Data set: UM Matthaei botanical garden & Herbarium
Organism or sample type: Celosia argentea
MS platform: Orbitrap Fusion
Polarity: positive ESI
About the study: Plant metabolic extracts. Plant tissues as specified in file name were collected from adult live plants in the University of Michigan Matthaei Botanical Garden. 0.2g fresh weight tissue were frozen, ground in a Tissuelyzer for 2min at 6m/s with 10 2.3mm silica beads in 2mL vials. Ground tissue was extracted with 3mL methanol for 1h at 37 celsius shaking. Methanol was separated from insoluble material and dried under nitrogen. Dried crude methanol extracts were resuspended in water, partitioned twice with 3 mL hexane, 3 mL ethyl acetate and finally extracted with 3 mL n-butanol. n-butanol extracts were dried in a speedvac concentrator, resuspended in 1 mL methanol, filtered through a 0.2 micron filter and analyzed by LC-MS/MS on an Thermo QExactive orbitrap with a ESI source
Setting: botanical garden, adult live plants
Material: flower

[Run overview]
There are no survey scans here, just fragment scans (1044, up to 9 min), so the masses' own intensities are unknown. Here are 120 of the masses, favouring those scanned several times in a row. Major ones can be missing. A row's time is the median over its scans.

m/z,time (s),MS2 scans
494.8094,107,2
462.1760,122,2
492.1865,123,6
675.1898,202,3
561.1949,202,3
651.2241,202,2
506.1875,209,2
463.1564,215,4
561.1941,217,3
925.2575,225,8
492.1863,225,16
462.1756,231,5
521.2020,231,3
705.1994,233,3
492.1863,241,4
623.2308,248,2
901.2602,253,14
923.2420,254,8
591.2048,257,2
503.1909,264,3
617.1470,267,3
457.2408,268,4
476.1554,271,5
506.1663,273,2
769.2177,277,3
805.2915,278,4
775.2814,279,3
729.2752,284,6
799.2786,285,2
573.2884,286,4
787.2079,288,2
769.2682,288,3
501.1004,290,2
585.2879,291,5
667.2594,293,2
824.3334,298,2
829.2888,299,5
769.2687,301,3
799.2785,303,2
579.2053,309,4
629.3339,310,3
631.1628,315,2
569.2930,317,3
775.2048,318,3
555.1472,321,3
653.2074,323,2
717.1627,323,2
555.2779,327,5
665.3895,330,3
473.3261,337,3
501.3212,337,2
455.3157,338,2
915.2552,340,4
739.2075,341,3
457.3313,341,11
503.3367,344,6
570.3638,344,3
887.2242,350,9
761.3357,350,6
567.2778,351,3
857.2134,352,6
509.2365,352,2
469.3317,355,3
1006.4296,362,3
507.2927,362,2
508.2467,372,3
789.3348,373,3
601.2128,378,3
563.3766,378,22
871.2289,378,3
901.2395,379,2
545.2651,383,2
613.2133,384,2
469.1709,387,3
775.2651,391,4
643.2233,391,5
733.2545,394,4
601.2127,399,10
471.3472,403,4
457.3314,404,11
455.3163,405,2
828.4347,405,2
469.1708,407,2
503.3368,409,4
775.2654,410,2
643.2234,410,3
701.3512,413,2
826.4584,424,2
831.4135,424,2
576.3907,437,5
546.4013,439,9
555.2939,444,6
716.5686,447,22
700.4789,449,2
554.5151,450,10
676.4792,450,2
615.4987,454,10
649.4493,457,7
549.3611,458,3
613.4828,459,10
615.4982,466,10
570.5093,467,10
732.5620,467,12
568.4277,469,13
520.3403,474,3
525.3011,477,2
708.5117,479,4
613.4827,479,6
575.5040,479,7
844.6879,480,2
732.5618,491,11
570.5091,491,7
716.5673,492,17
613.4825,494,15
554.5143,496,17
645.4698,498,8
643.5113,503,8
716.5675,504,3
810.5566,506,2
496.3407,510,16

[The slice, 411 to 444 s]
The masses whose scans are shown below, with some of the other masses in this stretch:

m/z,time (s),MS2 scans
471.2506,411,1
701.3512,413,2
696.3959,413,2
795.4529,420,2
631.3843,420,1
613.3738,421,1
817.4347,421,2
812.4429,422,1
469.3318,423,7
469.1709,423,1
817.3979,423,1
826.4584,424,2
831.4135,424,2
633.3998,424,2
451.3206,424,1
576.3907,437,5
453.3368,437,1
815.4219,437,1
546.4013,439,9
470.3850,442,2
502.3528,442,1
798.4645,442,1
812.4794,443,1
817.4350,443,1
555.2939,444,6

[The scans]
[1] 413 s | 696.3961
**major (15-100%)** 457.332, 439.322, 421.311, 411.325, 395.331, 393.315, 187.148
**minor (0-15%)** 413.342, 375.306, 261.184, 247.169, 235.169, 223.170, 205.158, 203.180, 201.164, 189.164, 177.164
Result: [M+NH4]+ of C36H54O12; probably Medicagenic acid 3-O-b-glucuronide, CC1(C)CCC2(C(=O)O)CCC3(C)C(=CCC4C5(C)CC(O)C(OC6OC(C(=O)O)C(O)C(O)C6O)C(C)(C(=O)O)C5CCC43C)C2C1 or a near isomer. Estimated probability 0.78.
Fragment ions:
- 457.332 C29H45O4+
- 439.322 C29H43O3+
- 421.311 C29H41O2+
- 413.342 C28H45O2+
- 411.325 C28H43O2+
- 395.331 C28H43O+
- 393.315 C28H41O+
- 375.306 C28H39+
- 247.169 C16H23O2+
- 235.169 C15H23O2+
- 223.170 C14H23O2+
- 205.158 C14H21O+
- 203.180 C15H23+
- 201.164 C15H21+
- 189.164 C14H21+
- 187.148 C14H19+
- 177.164 C13H21+
Ranked candidates for C36H54O12 [M+NH4]+:
- Medicagenic acid 3-O-b-glucuronide, CC1(C)CCC2(C(=O)O)CCC3(C)C(=CCC4C5(C)CC(O)C(OC6OC(C(=O)O)C(O)C(O)C6O)C(C)(C(=O)O)C5CCC43C)C2C1 10%
- other 90%

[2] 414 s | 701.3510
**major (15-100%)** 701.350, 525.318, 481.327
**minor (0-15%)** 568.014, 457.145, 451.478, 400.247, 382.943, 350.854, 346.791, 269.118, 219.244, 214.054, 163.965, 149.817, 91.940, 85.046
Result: Elutes with scan 1, and the two masses fit one molecule, C36H54O12, as [M+NH4]+ there and [M+Na]+ here. The ion is then C36H54NaO12+.
Fragment ions:
- 701.350 precursor
- 525.318 C30H46NaO6+
- 481.327 C29H46NaO4+
- 269.118 C17H17O3+

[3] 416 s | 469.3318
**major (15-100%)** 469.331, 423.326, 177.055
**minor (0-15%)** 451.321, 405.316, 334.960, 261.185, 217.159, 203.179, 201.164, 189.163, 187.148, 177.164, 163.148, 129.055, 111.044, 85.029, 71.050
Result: The ion is C30H45O4+. This scan alone may not settle the call. Estimated probability 0.96.
Fragment ions:
- 469.331 precursor
- 451.321 C30H43O3+ loss of H2O
- 423.326 C29H43O2+ loss of CH2O2
- 405.316 C29H41O+ loss of CH2O2 + H2O
- 261.185 C17H25O2+
- 217.159 C15H21O+
- 203.179 C15H23+
- 201.164 C15H21+
- 189.163 C14H21+
- 187.148 C14H19+
- 177.164 C13H21+
- 177.055 C10H9O3+
- 163.148 C12H19+
- 129.055 C6H9O3+
- 111.044 C6H7O2+
- 85.029 C4H5O2+
- 71.050 C4H7O+

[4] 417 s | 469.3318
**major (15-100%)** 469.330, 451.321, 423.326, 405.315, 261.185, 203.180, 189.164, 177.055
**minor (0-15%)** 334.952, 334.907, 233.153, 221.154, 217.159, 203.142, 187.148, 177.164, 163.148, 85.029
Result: The ion is C30H45O4+. This scan alone may not settle the call. Estimated probability 0.91.
Fragment ions:
- 469.330 precursor
- 451.321 C30H43O3+ loss of H2O
- 423.326 C29H43O2+ loss of CH2O2
- 405.315 C29H41O+ loss of CH2O2 + H2O
- 261.185 C17H25O2+
- 221.154 C14H21O2+
- 217.159 C15H21O+
- 203.180 C15H23+
- 203.142 C14H19O+
- 189.164 C14H21+
- 187.148 C14H19+
- 177.164 C13H21+
- 177.055 C10H9O3+
- 163.148 C12H19+
- 85.029 C4H5O2+

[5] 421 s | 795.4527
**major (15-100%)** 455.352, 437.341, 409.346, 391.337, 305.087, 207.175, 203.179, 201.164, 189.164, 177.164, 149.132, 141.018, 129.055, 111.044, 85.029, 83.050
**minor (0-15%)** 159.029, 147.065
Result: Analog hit: alpha-Hederin | CC1OC(OC2C(OC3CCC4(C)C(CCC5(C)C4CC=C4C6CC(C)(C)CCC6(C(=O)O)CCC45C)C3(C)CO)OCC(O)C2O)C(O)C(O)C1O | [M+H]+ | delta +43.9898 | +CO2. Formula C42H66O14, [M+H]+. Likely change: a carboxyl group added. The scaffold is a hypothesis.
Fragment ions:
- 455.352 C30H47O3+
- 437.341 C30H45O2+
- 409.346 C29H45O+
- 207.175 C14H23O+
- 203.179 C15H23+
- 201.164 C15H21+
- 189.164 C14H21+
- 177.164 C13H21+
- 159.029 C6H7O5+
- 149.132 C11H17+
- 147.065 C6H11O4+
- 141.018 C6H5O4+
- 129.055 C6H9O3+
- 111.044 C6H7O2+
- 85.029 C4H5O2+
- 83.050 C5H7O+

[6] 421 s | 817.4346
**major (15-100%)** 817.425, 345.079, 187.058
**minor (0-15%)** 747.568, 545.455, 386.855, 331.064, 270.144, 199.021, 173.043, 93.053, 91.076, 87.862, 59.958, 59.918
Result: Elutes with scan 5, and the two masses fit one molecule, C42H66O14, as [M+H]+ there and [M+Na]+ here. So this ion is probably C42H66NaO14+.
Fragment ions:
- 345.079 C12H18NaO10+
- 331.064 C11H16NaO10+
- 199.021 C6H8NaO6+
- 187.058 C6H12NaO5+
- 173.043 C5H10NaO5+
- 91.076 C4H11O2+

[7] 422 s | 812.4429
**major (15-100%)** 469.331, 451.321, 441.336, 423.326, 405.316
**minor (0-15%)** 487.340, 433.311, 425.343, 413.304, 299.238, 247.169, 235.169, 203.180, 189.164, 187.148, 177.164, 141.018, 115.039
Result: Ion C41H66NO15+, likely [M+NH4]+ of C41H62O15; structure open. Estimated probability 0.97.
Fragment ions:
- 469.331 C30H45O4+
- 451.321 C30H43O3+
- 441.336 C29H45O3+
- 433.311 C30H41O2+
- 423.326 C29H43O2+
- 413.304 C27H41O3+
- 405.316 C29H41O+
- 299.238 C21H31O+
- 247.169 C16H23O2+
- 235.169 C15H23O2+
- 203.180 C15H23+
- 189.164 C14H21+
- 187.148 C14H19+
- 177.164 C13H21+
- 141.018 C6H5O4+
- 115.039 C5H7O3+

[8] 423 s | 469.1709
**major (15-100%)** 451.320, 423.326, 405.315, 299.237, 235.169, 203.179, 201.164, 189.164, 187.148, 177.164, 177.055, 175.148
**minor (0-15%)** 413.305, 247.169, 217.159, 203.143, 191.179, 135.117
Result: By mass alone: 135.117 C10H15+.

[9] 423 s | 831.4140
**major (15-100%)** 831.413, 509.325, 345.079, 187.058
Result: Ion C42H64NaO15+, likely [M+Na]+ of C42H64O15; structure open. Estimated probability 0.91.
Fragment ions:
- 831.413 precursor
- 345.079 C12H18NaO10+
- 187.058 C6H12NaO5+

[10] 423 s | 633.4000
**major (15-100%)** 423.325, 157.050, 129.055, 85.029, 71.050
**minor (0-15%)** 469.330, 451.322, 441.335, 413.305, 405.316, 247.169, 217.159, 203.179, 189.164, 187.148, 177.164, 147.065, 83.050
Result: Ion C36H57O9+, likely [M+H]+ of C36H56O9; structure open. Estimated probability 0.82.
Fragment ions:
- 451.322 C30H43O3+
- 441.335 C29H45O3+
- 413.305 C27H41O3+
- 405.316 C29H41O+
- 247.169 C16H23O2+
- 217.159 C15H21O+
- 203.179 C15H23+
- 189.164 C14H21+
- 187.148 C14H19+
- 177.164 C13H21+
- 157.050 C7H9O4+
- 147.065 C6H11O4+
- 129.055 C6H9O3+
- 85.029 C4H5O2+
- 83.050 C5H7O+
- 71.050 C4H7O+

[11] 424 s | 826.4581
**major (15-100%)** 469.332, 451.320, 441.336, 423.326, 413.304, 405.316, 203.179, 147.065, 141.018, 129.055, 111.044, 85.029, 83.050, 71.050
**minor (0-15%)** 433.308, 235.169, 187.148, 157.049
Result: Comes out with scan 9, and the two masses fit one molecule, C42H64O15, as [M+Na]+ there and [M+NH4]+ here. So this ion is probably C42H68NO15+.
Fragment ions:
- 469.332 C30H45O4+
- 451.320 C30H43O3+
- 441.336 C29H45O3+
- 423.326 C29H43O2+
- 413.304 C27H41O3+
- 405.316 C29H41O+
- 235.169 C15H23O2+
- 203.179 C15H23+
- 187.148 C14H19+
- 157.049 C7H9O4+
- 147.065 C6H11O4+
- 141.018 C6H5O4+
- 129.055 C6H9O3+
- 111.044 C6H7O2+
- 85.029 C4H5O2+
- 83.050 C5H7O+
- 71.050 C4H7O+

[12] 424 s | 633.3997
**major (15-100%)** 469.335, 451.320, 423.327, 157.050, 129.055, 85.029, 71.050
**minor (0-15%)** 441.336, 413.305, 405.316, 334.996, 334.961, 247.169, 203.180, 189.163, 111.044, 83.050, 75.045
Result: Ion C36H57O9+, likely [M+H]+ of C36H56O9; structure open. Estimated probability 0.81.
Fragment ions:
- 451.320 C30H43O3+
- 441.336 C29H45O3+
- 423.327 C29H43O2+
- 413.305 C27H41O3+
- 405.316 C29H41O+
- 247.169 C16H23O2+
- 203.180 C15H23+
- 189.163 C14H21+
- 157.050 C7H9O4+
- 129.055 C6H9O3+
- 111.044 C6H7O2+
- 85.029 C4H5O2+
- 83.050 C5H7O+
- 75.045 C3H7O2+
- 71.050 C4H7O+

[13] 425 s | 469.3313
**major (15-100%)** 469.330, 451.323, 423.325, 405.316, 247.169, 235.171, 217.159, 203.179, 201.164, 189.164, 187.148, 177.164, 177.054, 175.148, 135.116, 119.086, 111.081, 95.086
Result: The ion is C30H45O4+. Estimated probability 1.00.
Fragment ions:
- 469.330 precursor
- 423.325 C29H43O2+ loss of CH2O2
- 405.316 C29H41O+ loss of CH2O2 + H2O
- 247.169 C16H23O2+
- 217.159 C15H21O+
- 203.179 C15H23+
- 201.164 C15H21+
- 189.164 C14H21+
- 187.148 C14H19+
- 177.164 C13H21+
- 177.054 C10H9O3+
- 175.148 C13H19+
- 135.116 C10H15+
- 119.086 C9H11+
- 111.081 C7H11O+
- 95.086 C7H11+

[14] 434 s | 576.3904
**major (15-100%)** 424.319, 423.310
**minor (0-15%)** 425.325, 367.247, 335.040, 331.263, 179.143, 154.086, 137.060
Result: By mass alone: 154.086 C8H12NO2+, 137.060 C8H9O2+. Formula candidates: C33H54NO7+ 0.49.

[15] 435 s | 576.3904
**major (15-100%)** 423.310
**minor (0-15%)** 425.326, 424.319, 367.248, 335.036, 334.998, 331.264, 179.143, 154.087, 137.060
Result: By mass alone: 154.087 C8H12NO2+. Formula candidates: C33H54NO7+ 0.44.

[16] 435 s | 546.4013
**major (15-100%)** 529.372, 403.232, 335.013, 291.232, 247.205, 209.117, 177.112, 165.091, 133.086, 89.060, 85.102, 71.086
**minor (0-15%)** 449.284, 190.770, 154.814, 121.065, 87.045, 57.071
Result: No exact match. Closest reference: Nonoxynol-9, CCCCCCCCCc1ccc(OCCOCCOCCOCCOCCOCCOCCOCCOCCO)cc1 ([M+NH4]+ 634.4525), shifted by -88.0524 (-C4H8O2). Formula C29H52O8, [M+NH4]+. The link is tentative.
Fragment ions:
- 403.232 C20H35O8+
- 291.232 C19H31O2+
- 247.205 C17H27O+
- 209.117 C12H17O3+
- 165.091 C10H13O2+
- 121.065 C8H9O+
- 87.045 C4H7O2+
- 85.102 C6H13+
- 71.086 C5H11+
- 57.071 C4H9+

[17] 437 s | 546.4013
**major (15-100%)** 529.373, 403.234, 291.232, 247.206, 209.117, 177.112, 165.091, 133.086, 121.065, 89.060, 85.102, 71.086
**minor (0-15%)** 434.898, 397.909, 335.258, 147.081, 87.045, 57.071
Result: Tentatively CCCCCCCCCc1ccc(OCCOCCOCCOCCOCCOCCOCCO)cc1 or a related isomer (C29H52O8, [M+NH4]+). Estimated probability 0.52. Class: Benzene and substituted derivatives.
Fragment ions:
- 529.373 C29H53O8+ loss of NH3
- 403.234 C20H35O8+
- 291.232 C19H31O2+
- 247.206 C17H27O+
- 209.117 C12H17O3+
- 165.091 C10H13O2+
- 147.081 C10H11O+
- 121.065 C8H9O+
- 87.045 C4H7O2+
- 85.102 C6H13+
- 71.086 C5H11+
- 57.071 C4H9+
Ranked candidates for C29H52O8 [M+NH4]+:
- CCCCCCCCCc1ccc(OCCOCCOCCOCCOCCOCCOCCO)cc1 22%
- CCCCCCC(C)(C)c1ccc(OCCOCCOCCOCCOCCOCCOCCO)cc1 18%
- other 60%

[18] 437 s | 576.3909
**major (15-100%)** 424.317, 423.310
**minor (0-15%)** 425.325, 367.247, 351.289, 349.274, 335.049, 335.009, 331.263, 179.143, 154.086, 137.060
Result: By mass alone: 154.086 C8H12NO2+, 137.060 C8H9O2+.

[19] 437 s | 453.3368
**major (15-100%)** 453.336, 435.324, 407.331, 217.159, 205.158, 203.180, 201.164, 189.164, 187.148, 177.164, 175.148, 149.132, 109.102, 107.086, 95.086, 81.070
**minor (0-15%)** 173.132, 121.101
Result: The ion is C30H45O3+. Estimated probability 1.00. Class: Prenol lipids.
Fragment ions:
- 453.336 precursor
- 407.331 C29H43O+ loss of CH2O2
- 217.159 C15H21O+
- 205.158 C14H21O+
- 203.180 C15H23+
- 201.164 C15H21+
- 189.164 C14H21+
- 187.148 C14H19+
- 177.164 C13H21+
- 175.148 C13H19+
- 173.132 C13H17+
- 149.132 C11H17+
- 121.101 C9H13+
- 109.102 C8H13+
- 107.086 C8H11+
- 95.086 C7H11+
- 81.070 C6H9+

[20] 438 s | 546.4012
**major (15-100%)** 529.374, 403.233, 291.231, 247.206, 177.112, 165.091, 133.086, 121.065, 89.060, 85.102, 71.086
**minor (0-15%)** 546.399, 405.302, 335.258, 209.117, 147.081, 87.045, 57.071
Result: Tentatively CCCCCCCCCc1ccc(OCCOCCOCCOCCOCCOCCOCCO)cc1 or a related isomer (C29H52O8, [M+NH4]+). Estimated probability 0.52.
Fragment ions:
- 546.399 precursor
- 529.374 C29H53O8+ loss of NH3
- 403.233 C20H35O8+
- 291.231 C19H31O2+
- 247.206 C17H27O+
- 209.117 C12H17O3+
- 165.091 C10H13O2+
- 147.081 C10H11O+
- 121.065 C8H9O+
- 87.045 C4H7O2+
- 85.102 C6H13+
- 71.086 C5H11+
- 57.071 C4H9+
Ranked candidates for C29H52O8 [M+NH4]+:
- CCCCCCCCCc1ccc(OCCOCCOCCOCCOCCOCCOCCO)cc1 22%
- CCCCCCC(C)(C)c1ccc(OCCOCCOCCOCCOCCOCCOCCO)cc1 18%
- other 60%

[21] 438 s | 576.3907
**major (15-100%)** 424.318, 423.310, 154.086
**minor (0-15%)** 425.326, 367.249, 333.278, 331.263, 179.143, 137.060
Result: By mass alone: 154.086 C8H12NO2+. Formula candidates: C33H54NO7+ 0.26.

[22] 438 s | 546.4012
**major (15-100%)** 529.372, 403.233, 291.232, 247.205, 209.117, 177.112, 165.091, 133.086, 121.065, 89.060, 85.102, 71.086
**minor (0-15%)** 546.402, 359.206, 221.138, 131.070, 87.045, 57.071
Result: Tentatively CCCCCCCCCc1ccc(OCCOCCOCCOCCOCCOCCOCCO)cc1 or a related isomer (C29H52O8, [M+NH4]+). Estimated probability 0.52. Class: Benzene and substituted derivatives.
Fragment ions:
- 546.402 precursor
- 403.233 C20H35O8+
- 359.206 C18H31O7+
- 291.232 C19H31O2+
- 247.205 C17H27O+
- 209.117 C12H17O3+
- 165.091 C10H13O2+
- 131.070 C6H11O3+
- 121.065 C8H9O+
- 87.045 C4H7O2+
- 85.102 C6H13+
- 71.086 C5H11+
- 57.071 C4H9+
Ranked candidates for C29H52O8 [M+NH4]+:
- CCCCCCCCCc1ccc(OCCOCCOCCOCCOCCOCCOCCO)cc1 22%
- CCCCCCC(C)(C)c1ccc(OCCOCCOCCOCCOCCOCCOCCO)cc1 18%
- other 60%

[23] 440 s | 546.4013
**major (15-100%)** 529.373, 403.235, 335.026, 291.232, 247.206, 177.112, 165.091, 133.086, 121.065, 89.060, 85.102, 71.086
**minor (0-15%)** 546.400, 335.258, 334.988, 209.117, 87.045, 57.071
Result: Tentatively CCCCCCCCCc1ccc(OCCOCCOCCOCCOCCOCCOCCO)cc1 or a related isomer (C29H52O8, [M+NH4]+). Estimated probability 0.52.
Fragment ions:
- 546.400 precursor
- 529.373 C29H53O8+ loss of NH3
- 291.232 C19H31O2+
- 247.206 C17H27O+
- 209.117 C12H17O3+
- 165.091 C10H13O2+
- 121.065 C8H9O+
- 87.045 C4H7O2+
- 85.102 C6H13+
- 71.086 C5H11+
- 57.071 C4H9+
Ranked candidates for C29H52O8 [M+NH4]+:
- CCCCCCCCCc1ccc(OCCOCCOCCOCCOCCOCCOCCO)cc1 21%
- CCCCCCC(C)(C)c1ccc(OCCOCCOCCOCCOCCOCCOCCO)cc1 18%
- other 61%

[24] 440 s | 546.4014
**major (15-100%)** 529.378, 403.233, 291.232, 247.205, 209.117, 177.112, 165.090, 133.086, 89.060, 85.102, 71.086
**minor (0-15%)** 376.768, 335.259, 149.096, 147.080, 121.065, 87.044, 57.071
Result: Tentatively CCCCCCCCCc1ccc(OCCOCCOCCOCCOCCOCCOCCO)cc1 or a related isomer (C29H52O8, [M+NH4]+). Estimated probability 0.52.
Fragment ions:
- 403.233 C20H35O8+
- 291.232 C19H31O2+
- 247.205 C17H27O+
- 209.117 C12H17O3+
- 165.090 C10H13O2+
- 149.096 C10H13O+
- 147.080 C10H11O+
- 121.065 C8H9O+
- 87.044 C4H7O2+
- 85.102 C6H13+
- 71.086 C5H11+
- 57.071 C4H9+
Ranked candidates for C29H52O8 [M+NH4]+:
- CCCCCCCCCc1ccc(OCCOCCOCCOCCOCCOCCOCCO)cc1 22%
- CCCCCCC(C)(C)c1ccc(OCCOCCOCCOCCOCCOCCOCCO)cc1 18%
- other 60%

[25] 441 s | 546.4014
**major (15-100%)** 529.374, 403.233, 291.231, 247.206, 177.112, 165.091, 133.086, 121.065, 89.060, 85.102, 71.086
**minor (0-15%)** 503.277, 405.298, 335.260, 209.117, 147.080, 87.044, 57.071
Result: Tentatively CCCCCCCCCc1ccc(OCCOCCOCCOCCOCCOCCOCCO)cc1 or a related isomer (C29H52O8, [M+NH4]+). Estimated probability 0.52.
Fragment ions:
- 529.374 C29H53O8+ loss of NH3
- 403.233 C20H35O8+
- 291.231 C19H31O2+
- 247.206 C17H27O+
- 209.117 C12H17O3+
- 165.091 C10H13O2+
- 147.080 C10H11O+
- 121.065 C8H9O+
- 87.044 C4H7O2+
- 85.102 C6H13+
- 71.086 C5H11+
- 57.071 C4H9+
Ranked candidates for C29H52O8 [M+NH4]+:
- CCCCCCCCCc1ccc(OCCOCCOCCOCCOCCOCCOCCO)cc1 22%
- CCCCCCC(C)(C)c1ccc(OCCOCCOCCOCCOCCOCCOCCO)cc1 18%
- other 60%

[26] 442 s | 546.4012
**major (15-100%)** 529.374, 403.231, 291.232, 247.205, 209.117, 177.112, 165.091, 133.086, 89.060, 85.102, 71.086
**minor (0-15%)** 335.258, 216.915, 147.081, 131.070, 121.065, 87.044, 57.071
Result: Tentatively CCCCCCCCCc1ccc(OCCOCCOCCOCCOCCOCCOCCO)cc1 or a related isomer (C29H52O8, [M+NH4]+). Estimated probability 0.52.
Fragment ions:
- 529.374 C29H53O8+ loss of NH3
- 291.232 C19H31O2+
- 247.205 C17H27O+
- 209.117 C12H17O3+
- 165.091 C10H13O2+
- 147.081 C10H11O+
- 131.070 C6H11O3+
- 121.065 C8H9O+
- 87.044 C4H7O2+
- 85.102 C6H13+
- 71.086 C5H11+
- 57.071 C4H9+
Ranked candidates for C29H52O8 [M+NH4]+:
- CCCCCCCCCc1ccc(OCCOCCOCCOCCOCCOCCOCCO)cc1 22%
- CCCCCCC(C)(C)c1ccc(OCCOCCOCCOCCOCCOCCOCCO)cc1 18%
- other 60%

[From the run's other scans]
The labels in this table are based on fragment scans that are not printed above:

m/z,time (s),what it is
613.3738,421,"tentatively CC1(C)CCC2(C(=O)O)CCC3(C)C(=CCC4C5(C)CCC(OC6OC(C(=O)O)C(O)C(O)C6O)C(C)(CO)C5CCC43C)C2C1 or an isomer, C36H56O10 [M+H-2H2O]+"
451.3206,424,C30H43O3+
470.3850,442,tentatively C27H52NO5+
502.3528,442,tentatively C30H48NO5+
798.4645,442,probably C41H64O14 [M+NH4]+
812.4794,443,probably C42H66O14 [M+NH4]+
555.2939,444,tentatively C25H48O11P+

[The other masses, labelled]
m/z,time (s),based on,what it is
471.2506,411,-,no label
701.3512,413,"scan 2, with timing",probably [M+Na]+ of the molecule that gives 696.3959 (likely Medicagenic acid 3-O-b-glucuronide or an isomer)
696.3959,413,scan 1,"likely Medicagenic acid 3-O-b-glucuronide or an isomer, C36H54O12 [M+NH4]+"
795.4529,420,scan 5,probably C42H66O14 [M+H]+
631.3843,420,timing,probably [M+H-H2O]+ of the molecule that gives 613.3738 (C36H56O10)
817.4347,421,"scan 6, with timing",probably [M+Na]+ of the molecule that gives 795.4529 (C42H66O14)
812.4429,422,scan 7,probably C41H62O15 [M+NH4]+
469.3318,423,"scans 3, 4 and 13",probably C30H45O4+
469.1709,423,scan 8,no label
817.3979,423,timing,probably [M+Na]+ of the molecule that gives 812.4429 (C41H62O15)
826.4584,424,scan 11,probably C42H64O15 [M+NH4]+
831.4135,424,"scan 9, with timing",probably [M+Na]+ of the molecule that gives 826.4584 (C42H64O15)
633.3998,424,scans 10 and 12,probably C36H56O9 [M+H]+
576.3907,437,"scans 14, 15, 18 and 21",no label
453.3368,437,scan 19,C30H45O3+
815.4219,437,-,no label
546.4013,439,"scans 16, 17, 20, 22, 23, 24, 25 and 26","tentatively CCCCCCCCCc1ccc(OCCOCCOCCOCCOCCOCCOCCO)cc1 or an isomer, C29H52O8 [M+NH4]+, usually a lab contaminant"
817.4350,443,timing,probably [M+Na]+ of the molecule that gives 812.4794 (C42H66O14)

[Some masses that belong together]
- At 413 s, 2 masses probably come from one molecule, likely Medicagenic acid 3-O-b-glucuronide or an isomer (C36H54O12): 696.3959 [M+NH4]+ and 701.3512 [M+Na]+.
- At 420 s, 2 masses probably come from one molecule, C42H66O14: 795.4529 [M+H]+ and 817.4347 [M+Na]+.
- At 421 s, 2 masses probably come from one molecule, tentatively CC1(C)CCC2(C(=O)O)CCC3(C)C(=CCC4C5(C)CCC(OC6OC(C(=O)O)C(O)C(O)C6O)C(C)(CO)C5CCC43C)C2C1 or an isomer (C36H56O10): 613.3738 [M+H-2H2O]+ and 631.3843 [M+H-H2O]+.
- At 422 s, 2 masses probably come from one molecule, C41H62O15: 812.4429 [M+NH4]+ and 817.3979 [M+Na]+.
- At 424 s, 2 masses probably come from one molecule, C42H64O15: 826.4584 [M+NH4]+ and 831.4135 [M+Na]+.
- At 443 s, 2 masses probably come from one molecule, C42H66O14: 812.4794 [M+NH4]+ and 817.4350 [M+Na]+.